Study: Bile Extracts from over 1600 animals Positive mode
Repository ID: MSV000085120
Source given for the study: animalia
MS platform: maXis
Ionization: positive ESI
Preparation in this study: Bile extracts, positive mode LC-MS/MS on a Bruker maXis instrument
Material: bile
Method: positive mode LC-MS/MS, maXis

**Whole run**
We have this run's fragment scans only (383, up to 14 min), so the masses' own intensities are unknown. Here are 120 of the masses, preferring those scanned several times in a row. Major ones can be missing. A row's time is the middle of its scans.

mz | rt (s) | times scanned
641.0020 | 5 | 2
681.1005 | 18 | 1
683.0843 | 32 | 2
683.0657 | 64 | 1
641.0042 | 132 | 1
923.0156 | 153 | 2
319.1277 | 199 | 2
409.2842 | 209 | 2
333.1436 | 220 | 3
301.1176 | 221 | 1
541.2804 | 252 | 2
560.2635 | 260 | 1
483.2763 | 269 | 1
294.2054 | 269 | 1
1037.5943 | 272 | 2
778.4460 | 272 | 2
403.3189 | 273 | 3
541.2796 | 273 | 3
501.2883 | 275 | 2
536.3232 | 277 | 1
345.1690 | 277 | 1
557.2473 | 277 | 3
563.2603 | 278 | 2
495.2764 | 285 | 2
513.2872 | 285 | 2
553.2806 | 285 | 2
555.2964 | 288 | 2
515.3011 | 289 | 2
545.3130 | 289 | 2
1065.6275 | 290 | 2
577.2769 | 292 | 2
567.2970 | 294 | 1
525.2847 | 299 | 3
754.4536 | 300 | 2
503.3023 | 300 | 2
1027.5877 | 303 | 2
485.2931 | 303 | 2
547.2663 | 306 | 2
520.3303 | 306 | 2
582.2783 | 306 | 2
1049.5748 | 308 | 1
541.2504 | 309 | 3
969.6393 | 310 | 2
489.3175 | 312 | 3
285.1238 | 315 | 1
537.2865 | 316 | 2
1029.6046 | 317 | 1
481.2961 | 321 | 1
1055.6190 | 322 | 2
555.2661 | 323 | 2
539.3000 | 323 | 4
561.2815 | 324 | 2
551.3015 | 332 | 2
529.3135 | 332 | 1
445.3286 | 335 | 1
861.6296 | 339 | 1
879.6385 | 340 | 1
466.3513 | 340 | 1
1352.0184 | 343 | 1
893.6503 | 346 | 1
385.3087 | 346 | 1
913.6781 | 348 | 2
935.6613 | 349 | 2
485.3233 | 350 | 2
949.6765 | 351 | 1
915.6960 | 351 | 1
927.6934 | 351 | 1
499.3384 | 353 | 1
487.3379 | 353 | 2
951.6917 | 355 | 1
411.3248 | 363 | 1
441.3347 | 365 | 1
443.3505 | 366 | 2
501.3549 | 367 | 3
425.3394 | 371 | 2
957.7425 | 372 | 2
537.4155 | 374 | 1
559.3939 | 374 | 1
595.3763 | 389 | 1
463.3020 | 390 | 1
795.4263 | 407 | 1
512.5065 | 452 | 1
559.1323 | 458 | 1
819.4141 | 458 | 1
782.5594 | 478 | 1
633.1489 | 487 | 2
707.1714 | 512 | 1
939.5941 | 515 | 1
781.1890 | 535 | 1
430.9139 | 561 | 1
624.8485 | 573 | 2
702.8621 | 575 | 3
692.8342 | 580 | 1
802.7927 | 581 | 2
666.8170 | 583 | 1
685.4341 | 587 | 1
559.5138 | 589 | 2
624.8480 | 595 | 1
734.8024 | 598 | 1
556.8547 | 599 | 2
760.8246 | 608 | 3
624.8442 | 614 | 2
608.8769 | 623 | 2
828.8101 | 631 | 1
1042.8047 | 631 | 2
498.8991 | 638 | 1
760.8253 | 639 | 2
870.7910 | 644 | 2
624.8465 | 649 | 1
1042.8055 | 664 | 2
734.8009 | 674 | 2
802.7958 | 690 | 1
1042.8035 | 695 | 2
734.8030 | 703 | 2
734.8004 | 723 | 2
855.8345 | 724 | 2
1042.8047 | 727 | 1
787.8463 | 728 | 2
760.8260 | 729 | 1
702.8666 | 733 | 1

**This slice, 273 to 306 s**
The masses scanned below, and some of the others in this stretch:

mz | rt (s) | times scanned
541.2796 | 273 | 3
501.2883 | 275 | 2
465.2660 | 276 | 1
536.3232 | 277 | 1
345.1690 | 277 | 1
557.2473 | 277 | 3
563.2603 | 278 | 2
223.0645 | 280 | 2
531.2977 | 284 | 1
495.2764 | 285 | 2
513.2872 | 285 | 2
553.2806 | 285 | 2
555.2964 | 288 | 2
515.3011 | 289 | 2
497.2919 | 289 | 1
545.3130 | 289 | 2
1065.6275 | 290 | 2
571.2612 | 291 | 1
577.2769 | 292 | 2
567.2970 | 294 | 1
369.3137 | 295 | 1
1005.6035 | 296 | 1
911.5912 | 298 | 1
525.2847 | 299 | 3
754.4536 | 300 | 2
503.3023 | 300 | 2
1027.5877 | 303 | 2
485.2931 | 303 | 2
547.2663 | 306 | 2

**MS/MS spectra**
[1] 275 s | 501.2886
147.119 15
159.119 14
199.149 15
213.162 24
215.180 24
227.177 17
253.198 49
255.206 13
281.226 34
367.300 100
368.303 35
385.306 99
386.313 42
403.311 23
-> Likely CC(CCC(CCO)OS(=O)(=O)O)C1CCC2C3C(O)CC4CC(O)CCC4(C)C3CC(O)C12C or a close isomer (C26H46O8S, [M+H-H2O]+). Estimated probability 0.80. Likely class: Steroids and steroid derivatives.
Peak assignments: 147.119 = C8H19S+ | 159.119 = C9H19S+ | 199.149 = C15H19+ | 213.162 = C16H21+ | 215.180 = C16H23+ | 227.177 = C17H23+ | 253.198 = C16H29S+ | 367.300 = C23H43OS+ loss of C3H2O6
Candidates for C26H46O8S [M+H-H2O]+, with the chance of each: CC(CCC(CCO)OS(=O)(=O)O)C1CCC2C3C(O)CC4CC(O)CCC4(C)C3CC(O)C12C, p=0.22 | CC(CCC(O)CCOS(=O)(=O)O)C1CCC2C3C(O)CC4CC(O)CCC4(C)C3CC(O)C12C (in silico), p=0.03 | not listed, p=0.75

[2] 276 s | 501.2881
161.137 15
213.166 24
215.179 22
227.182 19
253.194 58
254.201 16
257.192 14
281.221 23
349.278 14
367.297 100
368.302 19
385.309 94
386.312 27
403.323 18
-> Composition C26H45O7S+; not identified further. Estimated probability 1.00. Likely class: Steroids and steroid derivatives.
Peak assignments: 161.137 = C9H21S+ | 213.166 = C13H25S+ | 215.179 = C16H23+ | 227.182 = C14H27S+ | 253.194 = C19H25+ | 257.192 = C15H29OS+ | 349.278 = C19H41O3S+ loss of C7H4O4 | 385.309 = C23H45O2S+ loss of C3O5 | 403.323 = C26H43O3+ loss of H2O4S

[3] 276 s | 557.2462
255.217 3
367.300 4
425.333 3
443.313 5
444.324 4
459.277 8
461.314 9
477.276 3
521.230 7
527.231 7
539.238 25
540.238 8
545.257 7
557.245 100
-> Mass differences fit H2O to 539.238. Formula: undetermined. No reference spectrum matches.

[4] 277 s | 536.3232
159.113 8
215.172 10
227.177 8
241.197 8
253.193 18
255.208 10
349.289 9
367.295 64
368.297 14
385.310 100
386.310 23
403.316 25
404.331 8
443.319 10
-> Appears at about the same time as scan 1, and the two masses fit one molecule, C26H46O8S, as [M+H-H2O]+ there and [M+NH4]+ here. Likely CC(CCC(CCO)OS(=O)(=O)O)C1CCC2C3C(O)CC4CC(O)CCC4(C)C3CC(O)C12C or a close isomer (C26H46O8S, [M+NH4]+). Estimated probability 0.85. Likely class: Steroids and steroid derivatives.
Peak assignments: 227.177 = C17H23+ | 241.197 = C15H29S+ | 253.193 = C19H25+ | 255.208 = C19H27+ | 349.289 = C23H41S+ loss of C3H9NO8 | 385.310 = C23H45O2S+ loss of C3H5NO6 | 443.319 = C25H47O4S+ loss of CH3NO4
Candidates for C26H46O8S [M+NH4]+, with the chance of each: CC(CCC(CCO)OS(=O)(=O)O)C1CCC2C3C(O)CC4CC(O)CCC4(C)C3CC(O)C12C, p=0.42 | CC(CCC(O)CCOS(=O)(=O)O)C1CCC2C3C(O)CC4CC(O)CCC4(C)C3CC(O)C12C (in silico), p=0.04 | not listed, p=0.54

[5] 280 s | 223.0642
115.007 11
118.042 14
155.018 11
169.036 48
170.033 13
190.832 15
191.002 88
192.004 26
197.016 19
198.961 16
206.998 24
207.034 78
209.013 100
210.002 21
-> Reads as metal adduct ion. Estimated probability 0.67.

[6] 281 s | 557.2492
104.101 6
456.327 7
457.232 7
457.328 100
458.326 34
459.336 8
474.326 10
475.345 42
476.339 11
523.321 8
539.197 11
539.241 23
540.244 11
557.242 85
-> Mass differences fit H2O to 539.241. Formula: undetermined. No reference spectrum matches.

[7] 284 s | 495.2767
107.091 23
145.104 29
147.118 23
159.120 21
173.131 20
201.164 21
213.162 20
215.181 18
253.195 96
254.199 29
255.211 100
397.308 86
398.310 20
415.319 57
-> Best ion formula, uncertain: C27H43O6S+. This ion alone may not settle the call. Estimated probability 0.59.
Peak assignments: 145.104 = C8H17S+ | 147.118 = C11H15+ | 159.120 = C9H19S+ | 173.131 = C13H17+ | 201.164 = C15H21+ | 213.162 = C16H21+ | 215.181 = C13H27S+ | 253.195 = C19H25+ | 255.211 = C19H27+ | 397.308 = C27H41O2+ loss of H2O4S | 415.319 = C27H43O3+ loss of SO3

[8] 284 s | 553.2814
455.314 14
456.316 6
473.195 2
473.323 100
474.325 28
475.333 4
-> C27H46NaO8S+; most likely C27H46O8S as [M+Na]+. No structure assigned. Estimated probability 0.96. Likely class: Steroids and steroid derivatives.
Peak assignments: 455.314 = C27H44NaO4+ loss of H2O4S | 473.323 = C27H46NaO5+ loss of SO3

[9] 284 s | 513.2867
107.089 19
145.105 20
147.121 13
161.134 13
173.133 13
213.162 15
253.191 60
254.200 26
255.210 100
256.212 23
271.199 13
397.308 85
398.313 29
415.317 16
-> Best ion formula, uncertain: C27H45O7S+. This scan alone may not settle the call. Some main peaks are unassigned, so the spectrum may be mixed.

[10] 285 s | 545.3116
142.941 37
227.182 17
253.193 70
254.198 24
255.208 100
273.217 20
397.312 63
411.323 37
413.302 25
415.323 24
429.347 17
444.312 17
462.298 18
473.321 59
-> C28H49O8S+; most likely C28H48O8S as [M+H]+. No structure assigned. Estimated probability 0.76. Likely class: Steroids and steroid derivatives. This scan alone may not settle the call.
Peak assignments: 227.182 = C14H27S+ | 253.193 = C19H25+ | 255.208 = C19H27+ | 413.302 = C27H41O3+

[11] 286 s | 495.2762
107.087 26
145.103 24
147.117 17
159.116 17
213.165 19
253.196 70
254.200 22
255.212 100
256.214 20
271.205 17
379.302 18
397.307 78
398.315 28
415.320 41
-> Best ion formula, uncertain: C27H43O6S+. This ion alone may not settle the call. Estimated probability 0.55.
Peak assignments: 145.103 = C8H17S+ | 147.117 = C11H15+ | 159.116 = C12H15+ | 271.205 = C19H27O+ | 379.302 = C24H43OS+ loss of C3O5 | 397.307 = C27H41O2+ loss of H2O4S | 415.320 = C27H43O3+ loss of SO3

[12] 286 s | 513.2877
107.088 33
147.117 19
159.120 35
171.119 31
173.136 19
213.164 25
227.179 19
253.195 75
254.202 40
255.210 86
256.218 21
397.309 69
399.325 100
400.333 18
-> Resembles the [M+H-2H2O]+ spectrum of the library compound (CC(CCCC(C)(O)COS(=O)(=O)O)C1CCC2C3C(O)CC4CC(O)CCC4(C)C3CC(O)C12C, m/z 497.2931); the precursor differs by +O. (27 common, 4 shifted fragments) That gives C27H45O7S+. The formula is firmer than the structure.
Peak assignments: 147.117 = C11H15+ | 159.120 = C9H19S+ | 171.119 = C10H19S+ | 173.136 = C10H21S+ | 213.164 = C16H21+ | 227.179 = C17H23+ | 253.195 = C19H25+ | 255.210 = C19H27+

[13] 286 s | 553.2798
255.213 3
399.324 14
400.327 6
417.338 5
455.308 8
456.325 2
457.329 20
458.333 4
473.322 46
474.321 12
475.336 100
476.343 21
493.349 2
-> C27H46NaO8S+; most likely C27H46O8S as [M+Na]+. No structure assigned. Some main peaks are unassigned, so the spectrum may be mixed.

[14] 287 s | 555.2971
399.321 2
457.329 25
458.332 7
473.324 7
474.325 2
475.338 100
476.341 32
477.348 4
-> C27H48NaO8S+; most likely C27H48O8S as [M+Na]+. No structure assigned. Estimated probability 1.00. Likely class: Steroids and steroid derivatives.
Peak assignments: 457.329 = C27H46NaO4+ loss of H2O4S | 473.324 = C27H46NaO5+ loss of H2O3S | 475.338 = C27H48NaO5+ loss of SO3

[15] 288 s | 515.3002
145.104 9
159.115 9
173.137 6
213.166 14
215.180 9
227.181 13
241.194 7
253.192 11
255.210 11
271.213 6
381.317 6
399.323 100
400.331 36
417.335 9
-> Composition C27H47O7S+; not identified further. Some main peaks are unassigned, so the spectrum may be mixed.

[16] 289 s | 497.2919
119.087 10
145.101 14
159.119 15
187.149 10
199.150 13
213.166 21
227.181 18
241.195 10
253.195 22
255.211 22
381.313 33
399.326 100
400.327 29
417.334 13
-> Composition C27H45O6S+; not identified further. Estimated probability 0.99. Likely class: Steroids and steroid derivatives.
Peak assignments: 119.087 = C6H15S+ | 145.101 = C11H13+ | 159.119 = C9H19S+ | 199.150 = C12H23S+ | 213.166 = C13H25S+ | 241.195 = C18H25+ | 253.195 = C19H25+ | 399.326 = C27H43O2+ loss of H2O4S | 417.334 = C27H45O3+ loss of SO3

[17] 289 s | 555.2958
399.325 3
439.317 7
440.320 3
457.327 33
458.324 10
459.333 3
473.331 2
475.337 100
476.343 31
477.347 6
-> C27H48NaO8S+; most likely C27H48O8S as [M+Na]+. No structure assigned. Estimated probability 1.00. Likely class: Steroids and steroid derivatives.
Peak assignments: 439.317 = C24H48NaO3S+ loss of C3O5 | 457.327 = C27H46NaO4+ loss of H2O4S | 475.337 = C27H48NaO5+ loss of SO3

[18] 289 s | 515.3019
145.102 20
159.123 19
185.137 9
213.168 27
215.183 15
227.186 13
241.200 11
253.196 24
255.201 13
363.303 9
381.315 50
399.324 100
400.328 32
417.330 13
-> C27H47O7S+; most likely C27H46O7S as [M+H]+. No structure assigned. Some main peaks are unassigned, so the spectrum may be mixed.

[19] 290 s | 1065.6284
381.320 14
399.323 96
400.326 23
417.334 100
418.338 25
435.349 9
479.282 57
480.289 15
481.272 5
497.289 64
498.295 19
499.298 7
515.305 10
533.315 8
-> Composition C54H97O16S2+; not identified further. Estimated probability 1.00. Likely class: Steroids and steroid derivatives.
Peak assignments: 381.320 = C24H45OS+ | 399.323 = C27H43O2+ | 417.334 = C27H45O3+ | 481.272 = C33H37O3+
Candidates for C27H48O8S [2M+H]+, with the chance of each: 5b-Cyprinol sulfate, CC(CCCC(CO)COS(=O)(=O)O)C1CCC2C3C(O)CC4CC(O)CCC4(C)C3CC(O)C12C, p=0.24 | CC(CCCC(CO)COS(=O)(=O)O)C1CCC2C3C(O)CC4CC(O)CCC4(C)C3C(O)CC12C, p=0.07 | CC(CCCC(C)(O)COS(=O)(=O)O)C1CCC2C3C(O)CC4CC(O)CCC4(C)C3CC(O)C12C, p=0.03 | not listed, p=0.66

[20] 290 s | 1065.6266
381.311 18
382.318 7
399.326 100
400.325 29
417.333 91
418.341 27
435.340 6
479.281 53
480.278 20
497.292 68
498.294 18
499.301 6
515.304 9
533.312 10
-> Composition C54H97O16S2+; not identified further. Estimated probability 1.00. Likely class: Steroids and steroid derivatives.
Peak assignments: 417.333 = C27H45O3+
Candidates for C27H48O8S [2M+H]+, with the chance of each: 5b-Cyprinol sulfate, CC(CCCC(CO)COS(=O)(=O)O)C1CCC2C3C(O)CC4CC(O)CCC4(C)C3CC(O)C12C, p=0.24 | CC(CCCC(CO)COS(=O)(=O)O)C1CCC2C3C(O)CC4CC(O)CCC4(C)C3C(O)CC12C, p=0.07 | CC(CCCC(C)(O)COS(=O)(=O)O)C1CCC2C3C(O)CC4CC(O)CCC4(C)C3CC(O)C12C, p=0.03 | not listed, p=0.66

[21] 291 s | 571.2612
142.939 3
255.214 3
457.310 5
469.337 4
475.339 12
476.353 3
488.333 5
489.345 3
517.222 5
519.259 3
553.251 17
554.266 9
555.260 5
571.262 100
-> Mass differences fit H2O to 553.251. Formula: undetermined. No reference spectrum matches.

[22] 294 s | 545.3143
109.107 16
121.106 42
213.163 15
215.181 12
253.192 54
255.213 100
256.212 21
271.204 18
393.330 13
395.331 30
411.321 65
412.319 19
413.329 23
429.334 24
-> Best ion formula, uncertain: C28H49O8S+. Estimated probability 0.52.
Peak assignments: 213.163 = C16H21+ | 253.192 = C19H25+ | 271.204 = C19H27O+ | 395.331 = C25H47OS+ loss of C3H2O7 | 413.329 = C24H45O5+ loss of C4H4O3S

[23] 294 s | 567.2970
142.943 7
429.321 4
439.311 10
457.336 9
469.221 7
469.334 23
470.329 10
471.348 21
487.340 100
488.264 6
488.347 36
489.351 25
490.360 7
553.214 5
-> Comes out with scan 10, and the two masses fit one molecule, C28H48O8S, as [M+H]+ there and [M+Na]+ here. The ion is then C28H48NaO8S+.

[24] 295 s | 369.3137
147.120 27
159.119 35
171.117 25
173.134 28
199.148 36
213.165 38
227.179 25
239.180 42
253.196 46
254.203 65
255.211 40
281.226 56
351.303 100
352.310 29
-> Composition C26H41O+; not identified further. Estimated probability 1.00. Likely class: Steroids and steroid derivatives.
Peak assignments: 171.117 = C13H15+ loss of C13H26O | 199.148 = C15H19+ loss of C11H22O | 213.165 = C16H21+ loss of C10H20O | 227.179 = C17H23+ loss of C9H18O | 239.180 = C18H23+ loss of C8H18O | 253.196 = C19H25+ loss of C7H16O | 255.211 = C19H27+ loss of C7H14O | 281.226 = C21H29+ loss of C5H12O | 351.303 = C26H39+ loss of H2O

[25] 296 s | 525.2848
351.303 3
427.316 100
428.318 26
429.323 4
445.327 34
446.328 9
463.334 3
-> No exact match. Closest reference: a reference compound, CC(CCC(CCO)OS(=O)(=O)O)C1CCC2C3C(O)CC4CC(O)CCC4(C)C3CC(O)C12C ([M+Na]+ 541.2806), shifted by -15.9949 (-O). 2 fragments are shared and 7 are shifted. Likely C26H46O7S, observed as [M+Na]+. Most simply one oxygen fewer (a deoxy form), position undetermined. Treat the relationship as a lead only.
Peak assignments: 427.316 = C26H44NaO3+ loss of H2O4S | 445.327 = C26H46NaO4+ loss of SO3

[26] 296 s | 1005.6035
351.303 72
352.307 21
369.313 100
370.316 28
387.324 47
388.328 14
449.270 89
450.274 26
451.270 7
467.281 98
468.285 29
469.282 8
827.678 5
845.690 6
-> Best ion formula, uncertain: C52H93O14S2+. This ion alone may not settle the call. Estimated probability 0.70.
Peak assignments: 351.303 = C26H39+ | 369.313 = C26H41O+ | 387.324 = C26H43O2+

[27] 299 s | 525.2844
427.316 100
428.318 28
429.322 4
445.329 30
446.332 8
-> C26H46NaO7S+; most likely C26H46O7S as [M+Na]+. No structure assigned. Estimated probability 0.97. Likely class: Steroids and steroid derivatives.
Peak assignments: 427.316 = C26H44NaO3+ loss of H2O4S | 445.329 = C26H46NaO4+ loss of SO3

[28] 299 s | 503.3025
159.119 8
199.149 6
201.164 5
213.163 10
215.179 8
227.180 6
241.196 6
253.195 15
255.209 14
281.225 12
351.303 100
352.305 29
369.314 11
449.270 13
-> Comes out with scan 25, and together they fit one molecule, C26H46O7S, as [M+Na]+ there and [M+H]+ here. The ion is then C26H47O7S+.

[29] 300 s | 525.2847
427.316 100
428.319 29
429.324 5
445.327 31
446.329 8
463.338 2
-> C26H46NaO7S+; most likely C26H46O7S as [M+Na]+. No structure assigned. Estimated probability 0.97. Likely class: Steroids and steroid derivatives.
Peak assignments: 427.316 = C26H44NaO3+ loss of H2O4S | 445.327 = C26H46NaO4+ loss of SO3

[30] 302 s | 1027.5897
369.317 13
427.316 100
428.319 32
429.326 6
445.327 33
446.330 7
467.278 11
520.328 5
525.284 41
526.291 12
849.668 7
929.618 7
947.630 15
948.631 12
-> Comes out with scan 25, and together they fit one molecule, C26H46O7S, as [M+Na]+ there and [2M+Na]+ here. That would make the ion C52H92NaO14S2+.
Peak assignments: 929.618 = C52H90NaO10S+ loss of H2O4S | 947.630 = C52H92NaO11S+ loss of SO3

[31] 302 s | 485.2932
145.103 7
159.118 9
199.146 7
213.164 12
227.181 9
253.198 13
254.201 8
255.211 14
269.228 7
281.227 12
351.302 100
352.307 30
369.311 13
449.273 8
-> Composition C26H45O6S+; not identified further. Some main peaks are unassigned, so the spectrum may be mixed.

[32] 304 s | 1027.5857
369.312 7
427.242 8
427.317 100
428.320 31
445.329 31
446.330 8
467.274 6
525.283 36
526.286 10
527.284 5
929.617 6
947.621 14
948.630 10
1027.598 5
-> Elutes with scan 25, and together they fit one molecule, C26H46O7S, as [M+Na]+ there and [2M+Na]+ here. So this ion is probably C52H92NaO14S2+.
Peak assignments: 929.617 = C52H90NaO10S+ loss of H2O4S | 947.621 = C52H92NaO11S+ loss of SO3

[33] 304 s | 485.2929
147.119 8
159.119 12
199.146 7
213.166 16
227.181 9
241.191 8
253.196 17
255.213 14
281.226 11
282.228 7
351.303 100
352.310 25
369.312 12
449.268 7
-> Composition C26H45O6S+; not identified further. Some main peaks are unassigned, so the spectrum may be mixed.

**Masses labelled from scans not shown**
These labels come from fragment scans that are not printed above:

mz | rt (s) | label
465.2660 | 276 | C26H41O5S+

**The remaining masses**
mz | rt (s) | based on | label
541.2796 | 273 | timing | probably [M+Na]+ of the molecule that gives 536.3232 (C26H46O8S)
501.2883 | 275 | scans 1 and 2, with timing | probably [M+H-H2O]+ of the molecule that gives 536.3232 (C26H46O8S)
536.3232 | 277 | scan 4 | likely CC(CCC(CCO)OS(=O)(=O)O)C1CCC2C3C(O)CC4CC(O)CCC4(C)C3CC(O)C12C or an isomer, C26H46O8S [M+NH4]+
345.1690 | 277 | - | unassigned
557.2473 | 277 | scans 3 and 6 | unassigned
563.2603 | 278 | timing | probably [M+2Na-H]+ of the molecule that gives 536.3232 (C26H46O8S)
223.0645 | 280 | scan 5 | probably a metal adduct ion
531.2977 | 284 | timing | probably [M+H]+ of the molecule that gives 553.2806 (C27H46O8S)
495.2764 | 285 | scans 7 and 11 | tentatively C27H43O6S+
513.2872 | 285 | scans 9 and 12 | tentatively C27H45O7S+ (the spectrum may be mixed)
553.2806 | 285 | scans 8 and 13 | probably C27H46O8S [M+Na]+
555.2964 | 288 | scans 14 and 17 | probably C27H48O8S [M+Na]+
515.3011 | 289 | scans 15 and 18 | probably C27H46O7S [M+H]+ (the spectrum may be mixed)
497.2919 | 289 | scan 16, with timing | probably [M+H-H2O]+ of the molecule that gives 515.3011 (C27H46O7S)
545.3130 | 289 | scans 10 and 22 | probably C28H48O8S [M+H]+
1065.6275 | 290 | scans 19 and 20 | C54H97O16S2+
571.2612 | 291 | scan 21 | unassigned
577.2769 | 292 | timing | probably [M+2Na-H]+ of the molecule that gives 555.2964 (C27H48O8S)
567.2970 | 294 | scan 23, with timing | probably [M+Na]+ of the molecule that gives 545.3130 (C28H48O8S)
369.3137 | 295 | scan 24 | C26H41O+
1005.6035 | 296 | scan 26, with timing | probably [2M+H]+ of the molecule that gives 503.3023 (C26H46O7S)
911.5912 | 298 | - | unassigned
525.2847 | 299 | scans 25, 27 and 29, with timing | probably [M+Na]+ of the molecule that gives 503.3023 (C26H46O7S)
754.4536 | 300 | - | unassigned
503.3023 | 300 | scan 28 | probably C26H46O7S [M+H]+ (the spectrum may be mixed)
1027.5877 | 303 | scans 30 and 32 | tentatively C52H92NaO14S2+
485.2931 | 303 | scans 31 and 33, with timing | probably [M+H-H2O]+ of the molecule that gives 503.3023 (C26H46O7S)
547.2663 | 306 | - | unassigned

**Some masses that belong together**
- At 277 s, 4 masses probably come from one molecule, likely CC(CCC(CCO)OS(=O)(=O)O)C1CCC2C3C(O)CC4CC(O)CCC4(C)C3CC(O)C12C or an isomer (C26H46O8S): 536.3232 [M+NH4]+, 541.2796 [M+Na]+, 501.2883 [M+H-H2O]+ and 563.2603 [M+2Na-H]+.
- At 285 s, 2 masses probably come from one molecule, C27H46O8S: 553.2806 [M+Na]+ and 531.2977 [M+H]+.
- At 288 s, 2 masses probably come from one molecule, C27H48O8S: 555.2964 [M+Na]+ and 577.2769 [M+2Na-H]+.
- At 289 s, 2 masses probably come from one molecule, C27H46O7S: 515.3011 [M+H]+ and 497.2919 [M+H-H2O]+.
- At 289 s, 2 masses probably come from one molecule, C28H48O8S: 545.3130 [M+H]+ and 567.2970 [M+Na]+.
- At 300 s, 4 masses probably come from one molecule, C26H46O7S: 503.3023 [M+H]+, 525.2847 [M+Na]+, 485.2931 [M+H-H2O]+ and 1005.6035 [2M+H]+.